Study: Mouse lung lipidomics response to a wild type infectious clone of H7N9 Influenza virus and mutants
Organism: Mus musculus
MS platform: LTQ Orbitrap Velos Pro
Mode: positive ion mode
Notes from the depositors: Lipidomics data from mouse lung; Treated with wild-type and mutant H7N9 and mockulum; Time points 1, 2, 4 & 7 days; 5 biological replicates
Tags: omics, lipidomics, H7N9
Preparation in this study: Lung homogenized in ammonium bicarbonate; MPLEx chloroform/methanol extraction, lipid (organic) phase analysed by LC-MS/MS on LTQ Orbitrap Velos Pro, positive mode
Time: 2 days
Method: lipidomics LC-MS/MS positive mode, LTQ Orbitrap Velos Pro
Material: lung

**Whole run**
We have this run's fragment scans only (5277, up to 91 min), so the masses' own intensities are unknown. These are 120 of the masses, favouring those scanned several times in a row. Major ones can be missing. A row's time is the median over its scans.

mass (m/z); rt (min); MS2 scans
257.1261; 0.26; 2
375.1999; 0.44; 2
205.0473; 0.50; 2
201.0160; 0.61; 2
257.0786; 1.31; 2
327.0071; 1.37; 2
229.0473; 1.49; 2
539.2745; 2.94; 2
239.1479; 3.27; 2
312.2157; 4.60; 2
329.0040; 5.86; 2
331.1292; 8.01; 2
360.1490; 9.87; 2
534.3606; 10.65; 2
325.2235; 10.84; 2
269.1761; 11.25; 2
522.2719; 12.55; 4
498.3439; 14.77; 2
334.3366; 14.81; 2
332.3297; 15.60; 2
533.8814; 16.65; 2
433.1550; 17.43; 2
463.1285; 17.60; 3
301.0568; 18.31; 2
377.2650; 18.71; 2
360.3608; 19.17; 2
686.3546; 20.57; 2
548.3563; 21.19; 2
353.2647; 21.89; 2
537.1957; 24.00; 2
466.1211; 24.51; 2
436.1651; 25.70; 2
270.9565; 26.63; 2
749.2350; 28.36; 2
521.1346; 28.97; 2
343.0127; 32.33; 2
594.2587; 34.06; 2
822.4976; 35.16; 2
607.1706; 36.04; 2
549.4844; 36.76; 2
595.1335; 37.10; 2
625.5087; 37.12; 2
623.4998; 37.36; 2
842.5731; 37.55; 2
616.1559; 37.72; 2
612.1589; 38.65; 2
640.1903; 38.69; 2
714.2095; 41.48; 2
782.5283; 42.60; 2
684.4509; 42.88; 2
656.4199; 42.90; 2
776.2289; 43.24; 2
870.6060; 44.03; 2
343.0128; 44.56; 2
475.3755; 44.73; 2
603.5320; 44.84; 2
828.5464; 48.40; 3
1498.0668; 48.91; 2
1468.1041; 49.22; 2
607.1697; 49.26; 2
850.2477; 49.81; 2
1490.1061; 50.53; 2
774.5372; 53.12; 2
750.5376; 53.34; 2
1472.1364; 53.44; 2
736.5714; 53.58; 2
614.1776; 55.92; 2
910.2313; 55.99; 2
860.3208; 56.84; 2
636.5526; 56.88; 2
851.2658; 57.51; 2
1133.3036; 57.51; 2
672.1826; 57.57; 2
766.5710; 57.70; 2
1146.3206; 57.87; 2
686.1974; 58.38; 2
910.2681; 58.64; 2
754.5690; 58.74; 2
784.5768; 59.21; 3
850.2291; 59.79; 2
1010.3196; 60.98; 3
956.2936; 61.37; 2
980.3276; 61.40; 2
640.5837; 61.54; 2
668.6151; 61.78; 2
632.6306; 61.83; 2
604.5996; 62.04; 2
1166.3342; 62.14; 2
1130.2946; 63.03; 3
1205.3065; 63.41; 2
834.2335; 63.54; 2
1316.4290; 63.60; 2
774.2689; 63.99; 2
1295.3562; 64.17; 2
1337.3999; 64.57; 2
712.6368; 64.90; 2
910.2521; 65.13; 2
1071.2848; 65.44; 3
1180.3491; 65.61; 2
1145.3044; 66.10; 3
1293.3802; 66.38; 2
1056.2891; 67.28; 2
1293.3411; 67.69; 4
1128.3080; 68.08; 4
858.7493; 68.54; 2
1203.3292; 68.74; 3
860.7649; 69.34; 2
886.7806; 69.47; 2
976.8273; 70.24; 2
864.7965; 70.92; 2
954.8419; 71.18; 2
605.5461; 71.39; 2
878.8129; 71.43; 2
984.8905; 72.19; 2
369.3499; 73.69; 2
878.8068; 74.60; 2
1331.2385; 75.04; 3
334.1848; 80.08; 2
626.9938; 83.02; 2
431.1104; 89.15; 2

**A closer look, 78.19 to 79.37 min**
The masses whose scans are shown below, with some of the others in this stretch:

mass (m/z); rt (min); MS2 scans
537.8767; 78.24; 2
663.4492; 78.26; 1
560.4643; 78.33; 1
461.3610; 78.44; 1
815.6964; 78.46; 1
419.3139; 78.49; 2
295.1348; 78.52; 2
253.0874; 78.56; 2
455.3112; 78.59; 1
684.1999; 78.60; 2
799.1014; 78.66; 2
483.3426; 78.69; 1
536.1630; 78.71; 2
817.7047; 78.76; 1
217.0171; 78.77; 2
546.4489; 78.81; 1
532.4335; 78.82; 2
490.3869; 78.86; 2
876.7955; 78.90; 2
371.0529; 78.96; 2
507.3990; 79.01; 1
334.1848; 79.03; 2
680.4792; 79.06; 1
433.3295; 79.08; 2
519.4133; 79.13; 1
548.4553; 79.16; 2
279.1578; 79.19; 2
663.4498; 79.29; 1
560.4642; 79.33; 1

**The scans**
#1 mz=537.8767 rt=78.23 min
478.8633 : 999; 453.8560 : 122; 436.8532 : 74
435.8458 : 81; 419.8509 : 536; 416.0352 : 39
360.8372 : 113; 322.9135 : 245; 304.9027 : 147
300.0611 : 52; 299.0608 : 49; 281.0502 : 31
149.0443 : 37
Likely inorganic or metal-containing ion. (p = 0.80)

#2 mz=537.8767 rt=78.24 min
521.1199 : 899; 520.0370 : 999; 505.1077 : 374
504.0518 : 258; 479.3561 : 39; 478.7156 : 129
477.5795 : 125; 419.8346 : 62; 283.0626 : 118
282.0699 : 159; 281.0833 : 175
Likely inorganic or metal-containing ion. This scan alone may not settle the call. (p = 0.78)

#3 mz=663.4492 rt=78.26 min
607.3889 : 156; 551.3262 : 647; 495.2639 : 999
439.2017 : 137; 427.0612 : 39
Likely Tris(2,4-di-tert-butylphenyl)phosphate, CC(C)(C)c1ccc(OP(=O)(Oc2ccc(C(C)(C)C)cc2C(C)(C)C)Oc2ccc(C(C)(C)C)cc2C(C)(C)C)c(C(C)(C)C)c1 (C42H63O4P, [M+H]+). (p = 0.80). Likely class: Organic phosphoric acids and derivatives.
Structure candidates for C42H63O4P [M+H]+, most likely first:
  Tris(2,4-di-tert-butylphenyl)phosphate, CC(C)(C)c1ccc(OP(=O)(Oc2ccc(C(C)(C)C)cc2C(C)(C)C)Oc2ccc(C(C)(C)C)cc2C(C)(C)C)c(C(C)(C)C)c1, p=0.80
  tris(3,5-ditert-butylphenyl) phosphate, CC(C)(C)c1cc(OP(=O)(Oc2cc(C(C)(C)C)cc(C(C)(C)C)c2)Oc2cc(C(C)(C)C)cc(C(C)(C)C)c2)cc(C(C)(C)C)c1, p=0.04
  something else, p=0.16
Fragment ions:
  439.2017 C26H32O4P+
  495.2639 C30H40O4P+
  551.3262 C34H48O4P+
  607.3889 C38H56O4P+ (C4H8 lost)

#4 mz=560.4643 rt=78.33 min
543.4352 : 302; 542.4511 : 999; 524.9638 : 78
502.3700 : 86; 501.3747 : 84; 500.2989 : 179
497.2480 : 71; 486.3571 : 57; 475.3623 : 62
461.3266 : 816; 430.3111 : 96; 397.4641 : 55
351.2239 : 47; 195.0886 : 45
Tentative composition C35H62NO4+. This scan alone may not settle the call.

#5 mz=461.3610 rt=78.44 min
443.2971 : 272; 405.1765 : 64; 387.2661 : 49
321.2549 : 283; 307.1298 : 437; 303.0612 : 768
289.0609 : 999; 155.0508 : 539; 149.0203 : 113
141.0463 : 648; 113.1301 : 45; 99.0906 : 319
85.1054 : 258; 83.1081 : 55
Tentative composition C29H49O4+. This scan alone may not settle the call. Some main peaks are unassigned, so the spectrum may be mixed.

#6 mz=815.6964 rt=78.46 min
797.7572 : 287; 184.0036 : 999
Tentative composition C47H96N2O6P+. This scan alone may not settle the call.

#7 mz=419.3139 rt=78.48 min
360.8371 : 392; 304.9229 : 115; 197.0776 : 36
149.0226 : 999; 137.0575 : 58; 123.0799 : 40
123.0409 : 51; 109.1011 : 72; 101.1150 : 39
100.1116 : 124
Tentatively Diisononyl phthalate, CC(C)CCCCCCOC(=O)c1ccccc1C(=O)OCCCCCCC(C)C or a related isomer (C26H42O4, [M+H]+). (p = 0.55).
Structure candidates for C26H42O4 [M+H]+, most likely first:
  Diisononyl phthalate, CC(C)CCCCCCOC(=O)c1ccccc1C(=O)OCCCCCCC(C)C, p=0.50
  something else, p=0.50
Fragment ions:
  109.1011 C8H13+
  149.0226 C8H5O3+

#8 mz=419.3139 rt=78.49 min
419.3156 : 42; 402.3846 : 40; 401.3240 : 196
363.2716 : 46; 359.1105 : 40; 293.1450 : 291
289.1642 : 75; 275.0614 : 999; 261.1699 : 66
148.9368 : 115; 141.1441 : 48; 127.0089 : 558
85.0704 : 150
The ion is C26H43O4+. This scan alone may not settle the call. Some main peaks are unassigned, so the spectrum may be mixed.

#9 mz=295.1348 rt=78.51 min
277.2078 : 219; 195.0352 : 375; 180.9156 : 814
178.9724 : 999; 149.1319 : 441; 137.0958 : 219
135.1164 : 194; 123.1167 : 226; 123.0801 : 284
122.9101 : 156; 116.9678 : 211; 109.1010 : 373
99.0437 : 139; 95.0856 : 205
Likely siloxane background ion. This scan alone may not settle the call. (p = 0.93)

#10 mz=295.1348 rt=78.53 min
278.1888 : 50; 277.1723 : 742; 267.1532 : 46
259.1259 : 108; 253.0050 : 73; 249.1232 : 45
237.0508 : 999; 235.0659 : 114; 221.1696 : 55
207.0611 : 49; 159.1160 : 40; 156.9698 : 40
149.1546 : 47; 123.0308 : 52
Likely siloxane background ion. This scan alone may not settle the call. (p = 0.92)

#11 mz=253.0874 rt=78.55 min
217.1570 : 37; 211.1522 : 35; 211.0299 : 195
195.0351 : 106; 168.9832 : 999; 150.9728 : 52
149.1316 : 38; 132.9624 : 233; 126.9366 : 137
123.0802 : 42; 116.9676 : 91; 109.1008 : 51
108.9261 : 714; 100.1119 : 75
Fragments with one fitting formula: 109.1008 C8H13+.

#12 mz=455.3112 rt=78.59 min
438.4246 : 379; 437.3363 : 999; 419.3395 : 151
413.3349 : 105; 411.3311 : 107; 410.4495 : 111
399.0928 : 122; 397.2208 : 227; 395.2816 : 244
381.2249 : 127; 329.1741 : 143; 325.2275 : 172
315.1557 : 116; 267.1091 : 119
Tentative composition C27H44NaO4+. This scan alone may not settle the call. Some main peaks are unassigned, so the spectrum may be mixed.

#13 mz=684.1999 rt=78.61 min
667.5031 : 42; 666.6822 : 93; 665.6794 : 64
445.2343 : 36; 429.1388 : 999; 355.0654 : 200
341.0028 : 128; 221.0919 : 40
Likely siloxane background ion. This scan alone may not settle the call. (p = 0.93)

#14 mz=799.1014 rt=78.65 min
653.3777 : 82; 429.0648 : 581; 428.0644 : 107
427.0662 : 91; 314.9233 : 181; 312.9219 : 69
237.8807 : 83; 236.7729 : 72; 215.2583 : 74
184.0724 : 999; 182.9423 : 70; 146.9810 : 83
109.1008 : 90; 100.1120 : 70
Fragments with one fitting formula: 109.1008 C8H13+, 100.1120 C6H14N+.

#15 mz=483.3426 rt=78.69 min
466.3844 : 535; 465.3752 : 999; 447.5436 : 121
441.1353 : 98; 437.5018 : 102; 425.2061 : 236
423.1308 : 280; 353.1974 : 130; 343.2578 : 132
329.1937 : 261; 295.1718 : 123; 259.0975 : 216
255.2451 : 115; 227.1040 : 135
Tentative composition C29H48NaO4+. Another ion of the same compound would help confirm this.

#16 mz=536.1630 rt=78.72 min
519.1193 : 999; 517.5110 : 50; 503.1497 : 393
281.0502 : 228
Likely siloxane background ion. This scan alone may not settle the call. (p = 0.93)

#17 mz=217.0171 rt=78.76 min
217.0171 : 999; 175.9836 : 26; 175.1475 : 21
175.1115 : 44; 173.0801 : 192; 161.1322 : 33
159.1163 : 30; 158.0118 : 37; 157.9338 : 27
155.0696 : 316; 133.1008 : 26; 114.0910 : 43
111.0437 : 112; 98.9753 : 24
No confident match or formula.

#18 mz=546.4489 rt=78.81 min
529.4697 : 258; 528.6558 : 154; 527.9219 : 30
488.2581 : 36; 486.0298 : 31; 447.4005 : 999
Tentative composition C34H60NO4+. This scan alone may not settle the call.

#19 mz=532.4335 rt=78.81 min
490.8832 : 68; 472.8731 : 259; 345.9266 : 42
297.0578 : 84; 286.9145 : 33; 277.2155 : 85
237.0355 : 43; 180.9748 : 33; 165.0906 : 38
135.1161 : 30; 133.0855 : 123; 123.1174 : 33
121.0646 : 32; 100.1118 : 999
Fragments with one fitting formula: 100.1118 C6H14N+. Tentative formulas, best first: C33H58NO4+ 0.44.

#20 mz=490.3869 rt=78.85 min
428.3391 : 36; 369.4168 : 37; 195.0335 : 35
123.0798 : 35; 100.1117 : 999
Tentative composition C30H52NO4+. This scan alone may not settle the call. (p = 0.83).
Fragment ions:
  100.1117 C6H14N+

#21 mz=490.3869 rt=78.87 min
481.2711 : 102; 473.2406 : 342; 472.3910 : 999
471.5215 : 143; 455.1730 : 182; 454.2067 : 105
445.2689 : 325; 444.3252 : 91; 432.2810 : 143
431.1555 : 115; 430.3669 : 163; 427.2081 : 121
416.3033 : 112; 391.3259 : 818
Tentative composition C30H52NO4+. Some main peaks are unassigned, so the spectrum may be mixed.

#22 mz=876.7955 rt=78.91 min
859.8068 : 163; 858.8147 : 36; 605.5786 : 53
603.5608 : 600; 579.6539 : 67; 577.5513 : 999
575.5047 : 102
Tentative composition C55H106NO6+.
Fragment ions:
  577.5513 C38H73O3+

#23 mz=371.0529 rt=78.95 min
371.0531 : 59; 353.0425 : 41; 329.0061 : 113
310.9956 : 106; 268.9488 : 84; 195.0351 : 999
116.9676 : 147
Likely metal adduct ion. (p = 0.78)

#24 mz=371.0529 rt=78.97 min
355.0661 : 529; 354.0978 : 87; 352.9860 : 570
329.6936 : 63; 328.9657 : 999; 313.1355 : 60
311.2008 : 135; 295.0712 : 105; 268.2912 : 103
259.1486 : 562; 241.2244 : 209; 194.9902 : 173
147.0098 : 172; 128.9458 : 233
Likely metal adduct ion. This scan alone may not settle the call. (p = 0.76)

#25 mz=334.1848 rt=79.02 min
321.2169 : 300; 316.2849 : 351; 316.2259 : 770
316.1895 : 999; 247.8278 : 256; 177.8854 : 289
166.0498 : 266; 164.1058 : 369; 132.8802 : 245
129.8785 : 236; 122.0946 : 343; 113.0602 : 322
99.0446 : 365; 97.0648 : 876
Fragments with one fitting formula: 113.0602 C6H9O2+, 99.0446 C5H7O2+, 97.0648 C6H9O+.

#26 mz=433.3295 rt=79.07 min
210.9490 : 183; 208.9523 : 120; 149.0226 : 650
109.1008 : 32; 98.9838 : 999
Tentative composition C27H45O4+. Some main peaks are unassigned, so the spectrum may be mixed.

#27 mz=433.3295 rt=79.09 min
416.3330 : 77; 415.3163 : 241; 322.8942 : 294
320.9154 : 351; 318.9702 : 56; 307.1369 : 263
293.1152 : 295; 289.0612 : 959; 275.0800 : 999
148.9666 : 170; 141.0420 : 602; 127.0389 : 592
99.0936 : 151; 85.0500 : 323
Tentative composition C27H45O4+. This spectrum alone may not be enough to confirm it. Some main peaks are unassigned, so the spectrum may be mixed.

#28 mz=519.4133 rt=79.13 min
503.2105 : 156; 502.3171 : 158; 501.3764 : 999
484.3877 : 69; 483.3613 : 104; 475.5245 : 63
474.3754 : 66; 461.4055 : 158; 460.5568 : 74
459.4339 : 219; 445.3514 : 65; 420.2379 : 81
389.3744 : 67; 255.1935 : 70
Tentative composition C31H55N2O4+. This scan alone may not settle the call.

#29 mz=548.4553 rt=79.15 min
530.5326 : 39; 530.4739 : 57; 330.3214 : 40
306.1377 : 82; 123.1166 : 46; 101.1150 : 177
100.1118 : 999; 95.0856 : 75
Fragments with one fitting formula: 100.1118 C6H14N+, 95.0856 C7H11+. Tentative formulas, best first: C36H58N3O+ 0.14.

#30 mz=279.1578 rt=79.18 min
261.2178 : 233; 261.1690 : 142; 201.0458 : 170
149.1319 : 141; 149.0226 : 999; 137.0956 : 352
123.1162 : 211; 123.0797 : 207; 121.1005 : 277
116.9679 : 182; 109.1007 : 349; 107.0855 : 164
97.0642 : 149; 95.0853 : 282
Likely formula C16H22O4 ([M+H]+, ion C16H23O4+). (p = 0.99).
Structure candidates for C16H22O4 [M+H]+, most likely first:
  Dibutyl phthalate, CCCCOC(=O)c1ccccc1C(=O)OCCCC, p=0.20
  CC=CC=CC(=O)OCC=CCOC(=O)C=CCCC, p=0.03
  Diisobutyl phthalate, CC(C)COC(=O)c1ccccc1C(=O)OCC(C)C, p=0.03
  something else, p=0.74
Fragment ions:
  95.0853 C7H11+
  97.0642 C6H9O+
  107.0855 C8H11+
  109.1007 C8H13+
  121.1005 C9H13+
  123.0797 C8H11O+
  123.1162 C9H15+
  137.0956 C9H13O+
  149.0226 C8H5O3+
  149.1319 C11H17+

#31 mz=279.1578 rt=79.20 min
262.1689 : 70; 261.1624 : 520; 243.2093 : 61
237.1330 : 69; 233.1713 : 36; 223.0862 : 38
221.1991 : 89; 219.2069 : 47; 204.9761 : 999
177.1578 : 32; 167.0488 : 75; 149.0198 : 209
The ion is C16H23O4+. This scan alone may not settle the call. Some main peaks are unassigned, so the spectrum may be mixed.

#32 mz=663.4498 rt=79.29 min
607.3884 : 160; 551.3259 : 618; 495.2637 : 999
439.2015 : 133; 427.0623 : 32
Likely Tris(2,4-di-tert-butylphenyl)phosphate, CC(C)(C)c1ccc(OP(=O)(Oc2ccc(C(C)(C)C)cc2C(C)(C)C)Oc2ccc(C(C)(C)C)cc2C(C)(C)C)c(C(C)(C)C)c1 (C42H63O4P, [M+H]+). (p = 0.80). Likely class: Organic phosphoric acids and derivatives.
Structure candidates for C42H63O4P [M+H]+, most likely first:
  Tris(2,4-di-tert-butylphenyl)phosphate, CC(C)(C)c1ccc(OP(=O)(Oc2ccc(C(C)(C)C)cc2C(C)(C)C)Oc2ccc(C(C)(C)C)cc2C(C)(C)C)c(C(C)(C)C)c1, p=0.80
  tris(3,5-ditert-butylphenyl) phosphate, CC(C)(C)c1cc(OP(=O)(Oc2cc(C(C)(C)C)cc(C(C)(C)C)c2)Oc2cc(C(C)(C)C)cc(C(C)(C)C)c2)cc(C(C)(C)C)c1, p=0.04
  something else, p=0.16
Fragment ions:
  439.2015 C26H32O4P+
  495.2637 C30H40O4P+
  551.3259 C34H48O4P+
  607.3884 C38H56O4P+ (C4H8 lost)

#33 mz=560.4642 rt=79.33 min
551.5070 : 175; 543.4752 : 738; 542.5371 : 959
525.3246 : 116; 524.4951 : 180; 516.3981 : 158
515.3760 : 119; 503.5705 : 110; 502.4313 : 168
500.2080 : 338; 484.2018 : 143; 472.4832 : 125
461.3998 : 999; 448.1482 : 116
Tentative composition C35H62NO4+. This scan alone may not settle the call. Some main peaks are unassigned, so the spectrum may be mixed.

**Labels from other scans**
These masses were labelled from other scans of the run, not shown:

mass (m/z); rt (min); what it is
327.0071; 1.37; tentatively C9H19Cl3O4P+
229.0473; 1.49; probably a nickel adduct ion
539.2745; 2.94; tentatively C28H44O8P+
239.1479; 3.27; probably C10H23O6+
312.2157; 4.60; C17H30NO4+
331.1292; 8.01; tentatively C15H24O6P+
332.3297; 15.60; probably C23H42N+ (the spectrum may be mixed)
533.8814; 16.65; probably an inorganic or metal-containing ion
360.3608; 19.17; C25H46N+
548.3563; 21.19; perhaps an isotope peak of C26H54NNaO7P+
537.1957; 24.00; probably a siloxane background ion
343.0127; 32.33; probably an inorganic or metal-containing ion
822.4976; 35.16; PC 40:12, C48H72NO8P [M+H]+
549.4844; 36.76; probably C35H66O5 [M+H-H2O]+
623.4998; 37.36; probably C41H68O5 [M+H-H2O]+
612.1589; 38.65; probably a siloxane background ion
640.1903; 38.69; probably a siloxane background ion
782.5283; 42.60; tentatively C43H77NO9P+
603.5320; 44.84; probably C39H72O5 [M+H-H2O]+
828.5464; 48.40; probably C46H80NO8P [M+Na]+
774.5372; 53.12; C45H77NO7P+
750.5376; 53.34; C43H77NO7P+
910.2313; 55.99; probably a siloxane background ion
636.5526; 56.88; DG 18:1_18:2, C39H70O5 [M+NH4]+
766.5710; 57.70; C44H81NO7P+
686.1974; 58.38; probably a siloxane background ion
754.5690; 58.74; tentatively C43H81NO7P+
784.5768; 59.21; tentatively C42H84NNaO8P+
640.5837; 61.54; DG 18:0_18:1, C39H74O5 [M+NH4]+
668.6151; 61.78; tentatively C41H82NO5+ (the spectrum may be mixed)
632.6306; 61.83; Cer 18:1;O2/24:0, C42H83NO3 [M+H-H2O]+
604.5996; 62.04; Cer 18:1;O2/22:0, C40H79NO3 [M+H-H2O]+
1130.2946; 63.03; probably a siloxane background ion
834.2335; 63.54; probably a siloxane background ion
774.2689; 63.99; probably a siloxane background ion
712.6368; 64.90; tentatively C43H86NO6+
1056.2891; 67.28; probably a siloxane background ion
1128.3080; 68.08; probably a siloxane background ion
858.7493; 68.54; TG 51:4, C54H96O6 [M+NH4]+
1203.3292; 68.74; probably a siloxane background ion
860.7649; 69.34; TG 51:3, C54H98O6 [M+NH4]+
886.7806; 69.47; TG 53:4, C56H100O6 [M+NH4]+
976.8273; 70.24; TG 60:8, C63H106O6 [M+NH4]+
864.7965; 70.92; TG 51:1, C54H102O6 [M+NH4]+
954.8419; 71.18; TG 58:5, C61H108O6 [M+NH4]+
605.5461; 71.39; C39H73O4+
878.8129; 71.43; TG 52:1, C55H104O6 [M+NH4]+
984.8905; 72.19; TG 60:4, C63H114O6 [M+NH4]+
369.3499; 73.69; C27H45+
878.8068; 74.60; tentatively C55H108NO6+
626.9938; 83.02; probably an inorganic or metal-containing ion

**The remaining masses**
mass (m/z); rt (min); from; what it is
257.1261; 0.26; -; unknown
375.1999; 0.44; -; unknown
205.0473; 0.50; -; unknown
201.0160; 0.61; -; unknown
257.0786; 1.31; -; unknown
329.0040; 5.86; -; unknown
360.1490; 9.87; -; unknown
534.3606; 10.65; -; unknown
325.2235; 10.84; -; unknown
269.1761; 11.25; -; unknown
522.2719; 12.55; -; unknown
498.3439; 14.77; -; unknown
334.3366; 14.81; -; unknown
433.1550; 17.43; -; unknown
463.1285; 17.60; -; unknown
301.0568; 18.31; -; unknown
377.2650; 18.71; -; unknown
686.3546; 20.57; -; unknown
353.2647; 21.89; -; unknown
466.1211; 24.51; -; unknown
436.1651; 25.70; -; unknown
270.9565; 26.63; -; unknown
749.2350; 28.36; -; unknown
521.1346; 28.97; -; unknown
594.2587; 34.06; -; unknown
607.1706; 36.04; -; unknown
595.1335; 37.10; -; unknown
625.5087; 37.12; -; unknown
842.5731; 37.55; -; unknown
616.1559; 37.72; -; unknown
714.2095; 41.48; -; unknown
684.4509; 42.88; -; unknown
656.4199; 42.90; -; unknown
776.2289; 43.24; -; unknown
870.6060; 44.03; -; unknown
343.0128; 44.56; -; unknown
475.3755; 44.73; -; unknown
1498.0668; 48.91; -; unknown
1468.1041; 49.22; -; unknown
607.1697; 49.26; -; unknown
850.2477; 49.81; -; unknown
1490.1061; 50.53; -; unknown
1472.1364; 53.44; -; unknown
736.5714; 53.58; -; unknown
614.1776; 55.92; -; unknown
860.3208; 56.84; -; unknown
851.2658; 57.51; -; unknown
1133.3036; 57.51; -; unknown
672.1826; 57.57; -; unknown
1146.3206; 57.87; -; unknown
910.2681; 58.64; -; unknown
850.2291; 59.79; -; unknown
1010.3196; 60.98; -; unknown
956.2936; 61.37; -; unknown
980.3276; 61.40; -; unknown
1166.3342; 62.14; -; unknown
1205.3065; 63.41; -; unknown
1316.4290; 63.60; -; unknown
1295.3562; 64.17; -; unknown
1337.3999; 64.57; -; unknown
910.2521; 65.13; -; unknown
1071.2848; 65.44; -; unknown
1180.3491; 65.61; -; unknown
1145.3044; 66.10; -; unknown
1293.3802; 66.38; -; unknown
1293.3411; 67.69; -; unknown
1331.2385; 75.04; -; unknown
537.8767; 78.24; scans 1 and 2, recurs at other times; probably an inorganic or metal-containing ion (perhaps background, or a peak's tail)
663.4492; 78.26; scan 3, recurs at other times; likely Tris(2,4-di-tert-butylphenyl)phosphate, C42H63O4P [M+H]+, usually a lab contaminant (perhaps background, or a peak's tail)
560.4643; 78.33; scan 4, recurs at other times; tentatively C35H62NO4+ (perhaps background, or a peak's tail)
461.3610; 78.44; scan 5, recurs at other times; tentatively C29H49O4+ (the spectrum may be mixed) (perhaps background, or a peak's tail)
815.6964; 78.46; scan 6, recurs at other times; tentatively C47H96N2O6P+ (perhaps background, or a peak's tail)
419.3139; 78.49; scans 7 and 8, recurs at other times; tentatively Diisononyl phthalate or an isomer, C26H42O4 [M+H]+, usually a lab contaminant (perhaps background, or a peak's tail)
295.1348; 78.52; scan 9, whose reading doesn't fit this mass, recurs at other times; unknown (perhaps background, or a peak's tail)
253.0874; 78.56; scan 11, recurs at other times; unknown (perhaps background, or a peak's tail)
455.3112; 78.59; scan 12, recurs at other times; tentatively C27H44NaO4+ (the spectrum may be mixed) (perhaps background, or a peak's tail)
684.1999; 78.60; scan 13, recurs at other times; probably a siloxane background ion (perhaps background, or a peak's tail)
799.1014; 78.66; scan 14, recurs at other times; unknown (perhaps background, or a peak's tail)
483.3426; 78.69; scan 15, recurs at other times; tentatively C29H48NaO4+ (perhaps background, or a peak's tail)
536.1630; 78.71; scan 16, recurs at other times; probably a siloxane background ion (perhaps background, or a peak's tail)
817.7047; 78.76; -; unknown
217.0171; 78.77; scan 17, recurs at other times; unknown (perhaps background, or a peak's tail)
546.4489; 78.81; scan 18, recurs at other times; tentatively C34H60NO4+ (perhaps background, or a peak's tail)
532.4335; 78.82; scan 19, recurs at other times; unknown (perhaps background, or a peak's tail)
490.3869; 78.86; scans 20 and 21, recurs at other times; tentatively C30H52NO4+ (perhaps background, or a peak's tail)
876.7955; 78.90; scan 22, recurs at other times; tentatively C55H106NO6+ (perhaps background, or a peak's tail)
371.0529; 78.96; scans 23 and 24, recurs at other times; probably a metal adduct ion (perhaps background, or a peak's tail)
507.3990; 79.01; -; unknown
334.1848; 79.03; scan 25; unknown
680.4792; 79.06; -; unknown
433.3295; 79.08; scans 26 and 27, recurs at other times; tentatively C27H45O4+ (the spectrum may be mixed) (perhaps background, or a peak's tail)
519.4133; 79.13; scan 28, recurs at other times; tentatively C31H55N2O4+ (perhaps background, or a peak's tail)
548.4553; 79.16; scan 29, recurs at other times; unknown (perhaps background, or a peak's tail)
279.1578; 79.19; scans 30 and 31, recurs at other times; probably C16H22O4 [M+H]+ (perhaps background, or a peak's tail)
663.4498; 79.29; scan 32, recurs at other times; likely Tris(2,4-di-tert-butylphenyl)phosphate, C42H63O4P [M+H]+, usually a lab contaminant (perhaps background, or a peak's tail)
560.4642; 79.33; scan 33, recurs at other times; tentatively C35H62NO4+ (the spectrum may be mixed) (perhaps background, or a peak's tail)
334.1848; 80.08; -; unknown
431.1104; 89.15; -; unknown